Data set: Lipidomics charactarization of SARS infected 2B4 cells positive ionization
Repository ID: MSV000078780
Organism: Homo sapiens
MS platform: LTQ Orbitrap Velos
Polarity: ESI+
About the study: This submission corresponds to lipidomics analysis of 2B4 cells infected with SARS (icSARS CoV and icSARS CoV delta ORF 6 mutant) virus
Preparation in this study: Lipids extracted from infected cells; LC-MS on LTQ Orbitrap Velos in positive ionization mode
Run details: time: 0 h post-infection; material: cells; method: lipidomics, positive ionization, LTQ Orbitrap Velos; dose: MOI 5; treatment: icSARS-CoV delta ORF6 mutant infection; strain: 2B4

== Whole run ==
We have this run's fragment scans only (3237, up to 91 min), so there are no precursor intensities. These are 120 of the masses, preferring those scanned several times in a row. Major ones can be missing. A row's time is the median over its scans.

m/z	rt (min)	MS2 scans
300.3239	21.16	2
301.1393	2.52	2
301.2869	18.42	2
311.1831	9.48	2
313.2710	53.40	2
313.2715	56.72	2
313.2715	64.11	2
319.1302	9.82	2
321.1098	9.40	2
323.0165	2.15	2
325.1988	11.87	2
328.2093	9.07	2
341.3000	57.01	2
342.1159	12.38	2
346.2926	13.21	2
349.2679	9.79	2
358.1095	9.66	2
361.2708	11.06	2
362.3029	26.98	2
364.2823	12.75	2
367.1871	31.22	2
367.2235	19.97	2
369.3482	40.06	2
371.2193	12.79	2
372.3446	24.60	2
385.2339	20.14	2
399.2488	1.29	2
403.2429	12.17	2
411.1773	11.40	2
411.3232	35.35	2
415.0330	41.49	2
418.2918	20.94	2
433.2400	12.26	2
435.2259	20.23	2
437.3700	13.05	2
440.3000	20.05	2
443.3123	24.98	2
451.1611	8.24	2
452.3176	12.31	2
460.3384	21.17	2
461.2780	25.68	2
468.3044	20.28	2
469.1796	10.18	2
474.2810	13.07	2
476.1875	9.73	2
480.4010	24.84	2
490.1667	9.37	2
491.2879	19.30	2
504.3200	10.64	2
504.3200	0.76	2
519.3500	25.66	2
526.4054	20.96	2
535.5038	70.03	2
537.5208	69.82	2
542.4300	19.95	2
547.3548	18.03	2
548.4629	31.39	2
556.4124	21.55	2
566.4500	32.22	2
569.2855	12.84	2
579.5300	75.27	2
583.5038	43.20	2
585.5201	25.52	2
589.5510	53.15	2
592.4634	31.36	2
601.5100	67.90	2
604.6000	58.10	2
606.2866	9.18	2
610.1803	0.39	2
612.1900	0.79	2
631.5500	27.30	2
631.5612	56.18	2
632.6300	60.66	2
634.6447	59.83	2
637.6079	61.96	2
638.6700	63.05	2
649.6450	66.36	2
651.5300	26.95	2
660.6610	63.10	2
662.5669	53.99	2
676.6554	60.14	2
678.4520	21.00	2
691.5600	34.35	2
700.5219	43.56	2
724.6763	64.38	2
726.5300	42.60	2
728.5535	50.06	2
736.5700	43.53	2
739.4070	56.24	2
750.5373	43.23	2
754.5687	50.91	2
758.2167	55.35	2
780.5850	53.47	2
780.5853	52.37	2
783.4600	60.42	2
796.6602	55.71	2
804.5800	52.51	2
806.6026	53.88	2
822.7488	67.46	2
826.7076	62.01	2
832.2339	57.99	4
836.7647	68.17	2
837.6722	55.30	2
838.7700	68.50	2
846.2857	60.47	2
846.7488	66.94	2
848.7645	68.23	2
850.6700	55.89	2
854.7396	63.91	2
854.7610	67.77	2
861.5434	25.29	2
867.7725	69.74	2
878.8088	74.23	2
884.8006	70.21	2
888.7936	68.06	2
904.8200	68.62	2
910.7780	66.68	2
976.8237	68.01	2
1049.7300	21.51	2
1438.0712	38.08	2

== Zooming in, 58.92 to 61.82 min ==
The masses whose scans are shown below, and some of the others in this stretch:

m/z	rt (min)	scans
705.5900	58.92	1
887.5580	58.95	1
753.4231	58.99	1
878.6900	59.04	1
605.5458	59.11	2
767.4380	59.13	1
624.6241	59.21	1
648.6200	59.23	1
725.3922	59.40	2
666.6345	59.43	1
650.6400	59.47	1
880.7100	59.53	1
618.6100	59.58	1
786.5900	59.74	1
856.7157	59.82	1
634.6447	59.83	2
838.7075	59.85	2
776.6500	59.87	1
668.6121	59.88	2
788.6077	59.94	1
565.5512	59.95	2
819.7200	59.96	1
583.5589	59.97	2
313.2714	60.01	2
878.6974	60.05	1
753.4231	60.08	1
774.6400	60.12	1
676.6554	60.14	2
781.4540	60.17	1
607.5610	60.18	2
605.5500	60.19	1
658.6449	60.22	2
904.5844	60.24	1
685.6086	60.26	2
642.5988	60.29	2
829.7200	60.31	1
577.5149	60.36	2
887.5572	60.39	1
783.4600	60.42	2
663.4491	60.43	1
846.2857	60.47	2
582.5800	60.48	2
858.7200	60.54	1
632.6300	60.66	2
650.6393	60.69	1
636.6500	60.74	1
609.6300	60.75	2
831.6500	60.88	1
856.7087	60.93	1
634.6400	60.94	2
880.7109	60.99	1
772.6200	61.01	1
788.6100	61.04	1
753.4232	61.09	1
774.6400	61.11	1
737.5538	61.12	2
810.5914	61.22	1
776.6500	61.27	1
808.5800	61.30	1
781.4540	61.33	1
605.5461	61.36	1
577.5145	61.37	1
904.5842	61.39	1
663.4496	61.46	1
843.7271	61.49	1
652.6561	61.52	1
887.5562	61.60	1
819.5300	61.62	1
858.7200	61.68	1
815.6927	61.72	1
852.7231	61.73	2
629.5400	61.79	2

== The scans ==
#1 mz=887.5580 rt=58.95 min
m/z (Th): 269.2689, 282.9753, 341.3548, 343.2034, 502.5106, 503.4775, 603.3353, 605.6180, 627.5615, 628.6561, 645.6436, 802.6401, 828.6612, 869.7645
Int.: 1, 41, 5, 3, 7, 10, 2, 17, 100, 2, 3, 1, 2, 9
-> Likely formula C47H83O13P ([M+H]+, ion C47H84O13P+). A better scan would help confirm this. Estimated probability 0.77.
Peak assignments:
503.4775: C34H63O2+
605.6180: C41H81O2+

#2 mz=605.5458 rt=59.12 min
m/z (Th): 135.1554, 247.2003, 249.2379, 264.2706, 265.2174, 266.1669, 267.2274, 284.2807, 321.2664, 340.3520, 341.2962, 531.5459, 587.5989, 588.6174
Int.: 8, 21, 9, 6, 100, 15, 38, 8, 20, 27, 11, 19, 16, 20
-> The ion is C39H73O4+. A better scan would help confirm this.

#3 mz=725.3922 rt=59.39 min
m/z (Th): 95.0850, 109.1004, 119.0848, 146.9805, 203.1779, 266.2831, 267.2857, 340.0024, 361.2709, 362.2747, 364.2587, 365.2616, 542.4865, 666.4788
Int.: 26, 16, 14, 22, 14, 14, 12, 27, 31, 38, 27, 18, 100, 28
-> Low-mass fragments fit 119.0848 C9H11+, 109.1004 C8H13+, 95.0850 C7H11+.

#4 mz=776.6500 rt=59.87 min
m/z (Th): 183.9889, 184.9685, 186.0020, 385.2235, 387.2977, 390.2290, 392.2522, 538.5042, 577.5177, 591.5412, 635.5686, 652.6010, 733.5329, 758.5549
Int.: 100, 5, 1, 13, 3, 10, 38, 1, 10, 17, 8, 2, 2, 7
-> Best ion formula, uncertain: C44H91NO7P+. A better scan would help confirm this.

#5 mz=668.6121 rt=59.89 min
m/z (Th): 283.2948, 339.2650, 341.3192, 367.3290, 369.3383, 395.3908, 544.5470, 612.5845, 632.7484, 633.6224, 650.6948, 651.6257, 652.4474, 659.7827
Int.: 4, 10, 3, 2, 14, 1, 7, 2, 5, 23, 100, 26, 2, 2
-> Best ion formula, uncertain: C41H82NO5+. A better scan would help confirm this. Much of the strong signal is not assigned to this ion.

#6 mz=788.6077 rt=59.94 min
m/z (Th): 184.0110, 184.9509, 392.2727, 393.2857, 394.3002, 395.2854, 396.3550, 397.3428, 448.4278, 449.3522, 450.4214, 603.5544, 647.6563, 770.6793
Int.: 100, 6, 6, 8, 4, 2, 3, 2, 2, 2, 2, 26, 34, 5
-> A weak lead: PC 36:1, C44H86NO8P, [M+H]+. A better scan would help confirm this. Estimated probability 0.66.

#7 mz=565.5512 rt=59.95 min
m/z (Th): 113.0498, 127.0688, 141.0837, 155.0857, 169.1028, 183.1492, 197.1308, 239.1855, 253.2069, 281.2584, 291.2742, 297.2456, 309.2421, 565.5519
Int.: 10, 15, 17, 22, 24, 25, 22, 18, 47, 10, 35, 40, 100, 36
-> Best ion formula, uncertain: C37H73O3+. Another ion of the same compound would help confirm this.

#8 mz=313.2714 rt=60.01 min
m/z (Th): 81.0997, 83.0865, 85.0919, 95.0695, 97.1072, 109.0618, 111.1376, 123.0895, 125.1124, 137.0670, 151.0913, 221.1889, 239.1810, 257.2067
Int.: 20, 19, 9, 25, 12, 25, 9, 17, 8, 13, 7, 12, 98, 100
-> The ion is C19H37O3+. A better scan would help confirm this. Much of the strong signal is not assigned to this ion.

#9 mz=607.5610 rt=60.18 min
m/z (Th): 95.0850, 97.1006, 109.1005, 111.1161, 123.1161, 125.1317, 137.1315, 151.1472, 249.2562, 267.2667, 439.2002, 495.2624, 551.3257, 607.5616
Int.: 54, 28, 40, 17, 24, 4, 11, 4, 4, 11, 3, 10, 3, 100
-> The ion is C39H75O4+. Estimated probability 1.00.
Peak assignments:
95.0850: C7H11+
97.1006: C7H13+
109.1005: C8H13+
111.1161: C8H15+
123.1161: C9H15+
125.1317: C9H17+
137.1315: C10H17+
151.1472: C11H19+
249.2562: C18H33+
267.2667: C18H35O+
607.5616: precursor

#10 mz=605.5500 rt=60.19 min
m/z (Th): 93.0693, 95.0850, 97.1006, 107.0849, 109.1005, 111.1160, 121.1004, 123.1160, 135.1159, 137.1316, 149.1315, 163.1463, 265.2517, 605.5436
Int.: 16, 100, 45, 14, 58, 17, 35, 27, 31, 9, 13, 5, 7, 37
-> Low-mass fragments fit 163.1463 C12H19+, 149.1315 C11H17+, 137.1316 C10H17+, 135.1159 C10H15+, 123.1160 C9H15+, 121.1004 C9H13+, 111.1160 C8H15+, 109.1005 C8H13+, 107.0849 C8H11+, 97.1006 C7H13+, 95.0850 C7H11+, 93.0693 C7H9+.

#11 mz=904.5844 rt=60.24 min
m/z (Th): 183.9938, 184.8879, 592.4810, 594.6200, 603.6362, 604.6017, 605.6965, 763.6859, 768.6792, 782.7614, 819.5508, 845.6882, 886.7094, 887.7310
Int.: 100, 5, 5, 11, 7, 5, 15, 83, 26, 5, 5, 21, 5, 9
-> Best ion formula, uncertain: C47H87NO13P+. Much of the strong signal is not assigned to this ion.

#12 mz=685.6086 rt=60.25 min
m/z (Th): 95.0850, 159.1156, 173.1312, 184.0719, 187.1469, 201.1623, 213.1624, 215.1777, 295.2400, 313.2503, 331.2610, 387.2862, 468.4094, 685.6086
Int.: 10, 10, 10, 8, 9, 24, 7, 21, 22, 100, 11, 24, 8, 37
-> The ion is C45H81O4+. Estimated probability 0.96.
Peak assignments:
95.0850: C7H11+
159.1156: C12H15+
173.1312: C13H17+
187.1469: C14H19+
201.1623: C15H21+
213.1624: C16H21+
215.1777: C16H23+
295.2400: C22H31+
313.2503: C22H33O+
331.2610: C22H35O2+
387.2862: C25H39O3+
685.6086: precursor

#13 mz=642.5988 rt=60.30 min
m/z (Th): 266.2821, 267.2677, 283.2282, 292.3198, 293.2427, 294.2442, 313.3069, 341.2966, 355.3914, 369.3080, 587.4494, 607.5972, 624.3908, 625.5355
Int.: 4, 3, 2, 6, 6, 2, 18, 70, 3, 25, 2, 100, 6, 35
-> Best ion formula, uncertain: C39H80NO5+. A better scan would help confirm this. Much of the strong signal is not assigned to this ion.

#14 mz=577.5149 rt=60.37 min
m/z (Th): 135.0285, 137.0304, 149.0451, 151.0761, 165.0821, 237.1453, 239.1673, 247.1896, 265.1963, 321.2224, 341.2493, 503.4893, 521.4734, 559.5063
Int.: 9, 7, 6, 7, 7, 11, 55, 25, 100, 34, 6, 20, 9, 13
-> The ion is C37H69O4+. A better scan would help confirm this.

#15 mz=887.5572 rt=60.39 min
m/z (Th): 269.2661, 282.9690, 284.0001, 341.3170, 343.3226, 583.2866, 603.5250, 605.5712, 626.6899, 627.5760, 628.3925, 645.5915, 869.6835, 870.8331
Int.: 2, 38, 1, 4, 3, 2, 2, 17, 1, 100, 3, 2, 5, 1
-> Best ion formula, uncertain: C47H84O13P+. A better scan would help confirm this.

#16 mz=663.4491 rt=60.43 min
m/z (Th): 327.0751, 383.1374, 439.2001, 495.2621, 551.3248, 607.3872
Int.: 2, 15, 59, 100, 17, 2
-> Likely Tris(2,4-di-tert-butylphenyl)phosphate, CC(C)(C)c1ccc(OP(=O)(Oc2ccc(C(C)(C)C)cc2C(C)(C)C)Oc2ccc(C(C)(C)C)cc2C(C)(C)C)c(C(C)(C)C)c1 or a close isomer (C42H63O4P, [M+H]+). Estimated probability 0.83.
Structure candidates for C42H63O4P [M+H]+, most likely first:
Tris(2,4-di-tert-butylphenyl)phosphate, CC(C)(C)c1ccc(OP(=O)(Oc2ccc(C(C)(C)C)cc2C(C)(C)C)Oc2ccc(C(C)(C)C)cc2C(C)(C)C)c(C(C)(C)C)c1 43%
tris(3,5-ditert-butylphenyl) phosphate, CC(C)(C)c1cc(OP(=O)(Oc2cc(C(C)(C)C)cc(C(C)(C)C)c2)Oc2cc(C(C)(C)C)cc(C(C)(C)C)c2)cc(C(C)(C)C)c1 3%
other 54%
Peak assignments:
383.1374: C22H24O4P+
439.2001: C26H32O4P+
495.2621: C30H40O4P+
551.3248: C34H48O4P+

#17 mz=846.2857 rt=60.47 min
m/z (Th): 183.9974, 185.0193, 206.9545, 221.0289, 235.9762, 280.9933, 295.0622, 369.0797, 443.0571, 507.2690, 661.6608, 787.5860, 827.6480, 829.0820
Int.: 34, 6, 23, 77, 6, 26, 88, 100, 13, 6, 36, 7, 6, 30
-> Reads as siloxane background ion. A better scan would help confirm this. Estimated probability 0.93.

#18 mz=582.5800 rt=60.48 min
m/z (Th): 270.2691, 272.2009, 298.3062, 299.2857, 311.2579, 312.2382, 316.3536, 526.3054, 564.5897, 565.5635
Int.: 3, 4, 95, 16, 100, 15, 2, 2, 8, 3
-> The ion is C37H76NO3+. A better scan would help confirm this.

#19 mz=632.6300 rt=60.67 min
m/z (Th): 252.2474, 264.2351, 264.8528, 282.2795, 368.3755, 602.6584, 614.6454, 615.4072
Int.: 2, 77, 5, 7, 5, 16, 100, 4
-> The ion is C42H82NO2+. A better scan would help confirm this. Much of the strong signal is not assigned to this ion.

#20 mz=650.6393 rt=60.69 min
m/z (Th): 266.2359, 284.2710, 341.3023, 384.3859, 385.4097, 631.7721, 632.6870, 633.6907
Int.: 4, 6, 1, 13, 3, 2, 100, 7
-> Best ion formula, uncertain: C42H84NO3+. A better scan would help confirm this.

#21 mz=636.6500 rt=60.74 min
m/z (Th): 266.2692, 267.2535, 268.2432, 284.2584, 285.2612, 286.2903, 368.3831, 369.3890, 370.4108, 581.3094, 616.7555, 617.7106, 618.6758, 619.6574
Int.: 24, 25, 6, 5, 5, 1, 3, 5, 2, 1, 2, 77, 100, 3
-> Best ion formula, uncertain: C42H84NO2+. What was isolated is the M+2 isotope of that ion.

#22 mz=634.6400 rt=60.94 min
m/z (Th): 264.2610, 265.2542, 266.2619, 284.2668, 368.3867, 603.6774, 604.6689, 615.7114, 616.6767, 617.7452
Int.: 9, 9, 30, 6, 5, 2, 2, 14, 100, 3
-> Reads as inorganic or metal-containing ion. A better scan would help confirm this. Estimated probability 0.78.

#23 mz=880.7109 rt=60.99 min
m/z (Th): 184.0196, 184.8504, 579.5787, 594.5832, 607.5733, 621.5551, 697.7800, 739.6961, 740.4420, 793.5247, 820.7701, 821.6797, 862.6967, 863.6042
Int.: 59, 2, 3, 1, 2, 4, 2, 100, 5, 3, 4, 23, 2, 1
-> Best ion formula, uncertain: C52H99NO7P+. A better scan would help confirm this.

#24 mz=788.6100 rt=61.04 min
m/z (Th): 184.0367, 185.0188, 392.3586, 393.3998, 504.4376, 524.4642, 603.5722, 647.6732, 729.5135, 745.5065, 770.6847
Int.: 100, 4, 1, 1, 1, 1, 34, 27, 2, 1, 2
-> Best ion formula, uncertain: C44H87NO8P+. Estimated probability 0.58.
Peak assignments:
184.0367: C4H11NO5P+
185.0188: C4H10O6P+
603.5722: C43H73N+•

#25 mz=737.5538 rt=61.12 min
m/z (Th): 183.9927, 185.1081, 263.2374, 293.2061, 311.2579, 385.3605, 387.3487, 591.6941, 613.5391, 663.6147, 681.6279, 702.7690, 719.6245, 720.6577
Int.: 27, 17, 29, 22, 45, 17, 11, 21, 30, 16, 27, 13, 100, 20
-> Best ion formula, uncertain: C42H78N2O6P+. A better scan would help confirm this.

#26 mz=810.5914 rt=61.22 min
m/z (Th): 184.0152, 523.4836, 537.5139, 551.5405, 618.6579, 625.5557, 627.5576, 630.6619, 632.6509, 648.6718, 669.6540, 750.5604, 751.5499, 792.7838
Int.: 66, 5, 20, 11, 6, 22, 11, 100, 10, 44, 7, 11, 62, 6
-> Best ion formula, uncertain: C46H85NO8P+. A better scan would help confirm this.

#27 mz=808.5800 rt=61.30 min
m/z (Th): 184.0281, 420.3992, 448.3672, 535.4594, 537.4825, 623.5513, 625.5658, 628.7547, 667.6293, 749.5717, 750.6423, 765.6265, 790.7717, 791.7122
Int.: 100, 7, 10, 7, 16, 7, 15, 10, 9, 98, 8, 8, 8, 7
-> Best ion formula, uncertain: C46H83NO8P+. Estimated probability 0.56.
Peak assignments:
184.0281: C8H9O3P+•
537.4825: C34H65O4+
625.5658: C39H78O3P+

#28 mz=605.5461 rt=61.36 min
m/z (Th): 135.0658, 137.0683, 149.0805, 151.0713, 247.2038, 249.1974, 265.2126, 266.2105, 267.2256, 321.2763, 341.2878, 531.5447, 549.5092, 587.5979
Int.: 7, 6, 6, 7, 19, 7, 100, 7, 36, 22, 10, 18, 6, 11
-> The ion is C39H73O4+. A better scan would help confirm this.

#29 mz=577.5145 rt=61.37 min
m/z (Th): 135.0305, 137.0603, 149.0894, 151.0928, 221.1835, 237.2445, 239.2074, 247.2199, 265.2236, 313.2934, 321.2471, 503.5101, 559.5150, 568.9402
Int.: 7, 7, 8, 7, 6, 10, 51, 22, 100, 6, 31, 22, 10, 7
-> The ion is C37H69O4+. A better scan would help confirm this.

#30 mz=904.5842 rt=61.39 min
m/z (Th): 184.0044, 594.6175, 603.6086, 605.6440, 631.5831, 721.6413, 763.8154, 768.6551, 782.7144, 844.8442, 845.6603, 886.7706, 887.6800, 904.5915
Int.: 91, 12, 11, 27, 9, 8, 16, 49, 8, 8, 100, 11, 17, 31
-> Best ion formula, uncertain: C47H87NO13P+. Much of the strong signal is not assigned to this ion.

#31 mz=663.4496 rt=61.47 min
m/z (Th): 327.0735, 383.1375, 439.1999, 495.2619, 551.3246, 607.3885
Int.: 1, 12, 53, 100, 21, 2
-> Likely Tris(2,4-di-tert-butylphenyl)phosphate, CC(C)(C)c1ccc(OP(=O)(Oc2ccc(C(C)(C)C)cc2C(C)(C)C)Oc2ccc(C(C)(C)C)cc2C(C)(C)C)c(C(C)(C)C)c1 or a close isomer (C42H63O4P, [M+H]+). Estimated probability 0.83. Class: Organic phosphoric acids and derivatives.
Structure candidates for C42H63O4P [M+H]+, most likely first:
Tris(2,4-di-tert-butylphenyl)phosphate, CC(C)(C)c1ccc(OP(=O)(Oc2ccc(C(C)(C)C)cc2C(C)(C)C)Oc2ccc(C(C)(C)C)cc2C(C)(C)C)c(C(C)(C)C)c1 43%
tris(3,5-ditert-butylphenyl) phosphate, CC(C)(C)c1cc(OP(=O)(Oc2cc(C(C)(C)C)cc(C(C)(C)C)c2)Oc2cc(C(C)(C)C)cc(C(C)(C)C)c2)cc(C(C)(C)C)c1 3%
other 54%
Peak assignments:
383.1375: C22H24O4P+
439.1999: C26H32O4P+
495.2619: C30H40O4P+
551.3246: C34H48O4P+

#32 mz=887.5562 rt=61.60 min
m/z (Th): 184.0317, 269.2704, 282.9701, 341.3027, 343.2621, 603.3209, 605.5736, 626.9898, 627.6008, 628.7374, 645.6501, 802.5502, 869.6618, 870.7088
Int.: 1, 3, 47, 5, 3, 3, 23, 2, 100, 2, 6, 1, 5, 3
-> Likely formula C47H83O13P ([M+H]+, ion C47H84O13P+). A better scan would help confirm this. Estimated probability 0.78.
Peak assignments:
341.3027: C21H41O3+
627.6008: C43H79O2+

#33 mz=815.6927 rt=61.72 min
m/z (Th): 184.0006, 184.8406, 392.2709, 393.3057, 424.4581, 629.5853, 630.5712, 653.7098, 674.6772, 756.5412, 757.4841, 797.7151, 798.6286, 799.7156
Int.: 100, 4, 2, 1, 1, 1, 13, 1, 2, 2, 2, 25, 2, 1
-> Best ion formula, uncertain: C47H96N2O6P+. A better scan would help confirm this.

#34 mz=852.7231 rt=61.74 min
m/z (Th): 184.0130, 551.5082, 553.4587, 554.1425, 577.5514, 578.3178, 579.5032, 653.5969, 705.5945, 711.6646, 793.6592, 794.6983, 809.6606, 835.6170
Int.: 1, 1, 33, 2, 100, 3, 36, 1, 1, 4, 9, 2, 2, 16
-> Best ion formula, uncertain: C51H98NO8+.
Peak assignments:
577.5514: C38H73O3+

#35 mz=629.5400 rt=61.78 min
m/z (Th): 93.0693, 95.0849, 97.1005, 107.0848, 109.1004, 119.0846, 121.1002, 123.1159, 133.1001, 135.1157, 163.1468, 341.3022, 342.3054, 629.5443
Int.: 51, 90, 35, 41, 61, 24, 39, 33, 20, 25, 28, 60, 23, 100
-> Low-mass fragments fit 163.1468 C12H19+, 135.1157 C10H15+, 133.1001 C10H13+, 123.1159 C9H15+, 121.1002 C9H13+, 119.0846 C9H11+, 109.1004 C8H13+, 107.0848 C8H11+, 97.1005 C7H13+, 95.0849 C7H11+, 93.0693 C7H9+. Ranked ion formulas (unconfirmed): C36H73N2O6+ 0.40.

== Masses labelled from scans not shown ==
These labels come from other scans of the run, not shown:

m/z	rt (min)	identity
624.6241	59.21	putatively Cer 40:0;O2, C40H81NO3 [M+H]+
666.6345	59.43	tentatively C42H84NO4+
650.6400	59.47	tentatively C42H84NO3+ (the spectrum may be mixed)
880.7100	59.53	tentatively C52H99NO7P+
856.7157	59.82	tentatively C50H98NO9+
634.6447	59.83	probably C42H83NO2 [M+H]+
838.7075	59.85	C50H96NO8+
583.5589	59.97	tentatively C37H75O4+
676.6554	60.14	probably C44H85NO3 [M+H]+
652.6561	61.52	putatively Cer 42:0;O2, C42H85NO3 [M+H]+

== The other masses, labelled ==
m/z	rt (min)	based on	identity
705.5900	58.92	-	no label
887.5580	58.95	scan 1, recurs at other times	probably C47H83O13P [M+H]+ (perhaps background, or a peak's tail)
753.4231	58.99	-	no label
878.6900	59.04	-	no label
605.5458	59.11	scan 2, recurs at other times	probably C39H73O4+ (perhaps background, or a peak's tail)
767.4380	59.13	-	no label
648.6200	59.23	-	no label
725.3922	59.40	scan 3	no label
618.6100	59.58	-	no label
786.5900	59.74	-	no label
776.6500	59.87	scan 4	tentatively C44H91NO7P+
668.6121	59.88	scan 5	tentatively C41H82NO5+ (the spectrum may be mixed)
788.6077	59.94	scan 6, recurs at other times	tentatively PC 36:1, C44H86NO8P [M+H]+ (perhaps background, or a peak's tail)
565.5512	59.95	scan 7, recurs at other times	tentatively C37H73O3+ (perhaps background, or a peak's tail)
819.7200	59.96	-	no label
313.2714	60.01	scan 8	probably C19H37O3+ (the spectrum may be mixed)
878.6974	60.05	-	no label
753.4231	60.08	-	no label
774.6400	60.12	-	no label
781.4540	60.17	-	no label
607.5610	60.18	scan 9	C39H75O4+
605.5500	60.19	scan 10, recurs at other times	no label (perhaps background, or a peak's tail)
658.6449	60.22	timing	probably [M+H-H2O]+ of the molecule that gives 676.6554 (C44H85NO3)
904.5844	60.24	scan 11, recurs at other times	tentatively C47H87NO13P+ (the spectrum may be mixed) (perhaps background, or a peak's tail)
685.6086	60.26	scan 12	C45H81O4+
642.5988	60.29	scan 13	tentatively C39H80NO5+ (the spectrum may be mixed)
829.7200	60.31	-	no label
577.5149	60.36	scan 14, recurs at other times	probably C37H69O4+ (perhaps background, or a peak's tail)
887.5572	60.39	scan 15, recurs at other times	tentatively C47H84O13P+ (perhaps background, or a peak's tail)
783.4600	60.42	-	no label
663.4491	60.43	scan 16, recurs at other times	likely Tris(2,4-di-tert-butylphenyl)phosphate or an isomer, C42H63O4P [M+H]+, usually a lab contaminant (perhaps background, or a peak's tail)
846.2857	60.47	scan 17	probably a siloxane background ion
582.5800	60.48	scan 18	probably C37H76NO3+
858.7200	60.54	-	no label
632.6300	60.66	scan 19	probably C42H82NO2+ (the spectrum may be mixed)
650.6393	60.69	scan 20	tentatively C42H84NO3+
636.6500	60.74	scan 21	perhaps an isotope peak of C42H84NO2+
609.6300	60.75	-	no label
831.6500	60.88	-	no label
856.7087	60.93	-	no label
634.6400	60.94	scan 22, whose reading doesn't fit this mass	no label
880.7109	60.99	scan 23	tentatively C52H99NO7P+
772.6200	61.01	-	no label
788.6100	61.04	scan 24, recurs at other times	tentatively C44H87NO8P+ (perhaps background, or a peak's tail)
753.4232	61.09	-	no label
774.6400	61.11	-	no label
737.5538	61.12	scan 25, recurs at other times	tentatively C42H78N2O6P+ (perhaps background, or a peak's tail)
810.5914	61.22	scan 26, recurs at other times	tentatively C46H85NO8P+ (perhaps background, or a peak's tail)
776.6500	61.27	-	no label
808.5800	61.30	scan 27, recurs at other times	tentatively C46H83NO8P+ (perhaps background, or a peak's tail)
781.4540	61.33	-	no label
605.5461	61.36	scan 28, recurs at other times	probably C39H73O4+ (perhaps background, or a peak's tail)
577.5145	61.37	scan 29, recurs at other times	probably C37H69O4+ (perhaps background, or a peak's tail)
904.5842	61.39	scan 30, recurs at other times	tentatively C47H87NO13P+ (the spectrum may be mixed) (perhaps background, or a peak's tail)
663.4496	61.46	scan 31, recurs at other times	likely Tris(2,4-di-tert-butylphenyl)phosphate or an isomer, C42H63O4P [M+H]+, usually a lab contaminant (perhaps background, or a peak's tail)
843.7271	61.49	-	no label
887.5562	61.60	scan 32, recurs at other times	probably C47H83O13P [M+H]+ (perhaps background, or a peak's tail)
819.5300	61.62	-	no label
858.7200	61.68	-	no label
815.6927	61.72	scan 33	tentatively C47H96N2O6P+
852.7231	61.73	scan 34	tentatively C51H98NO8+
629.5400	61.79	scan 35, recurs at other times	no label (perhaps background, or a peak's tail)

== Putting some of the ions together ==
- At 60.14 min, 2 masses probably come from one molecule, C44H85NO3: 676.6554 [M+H]+ and 658.6449 [M+H-H2O]+.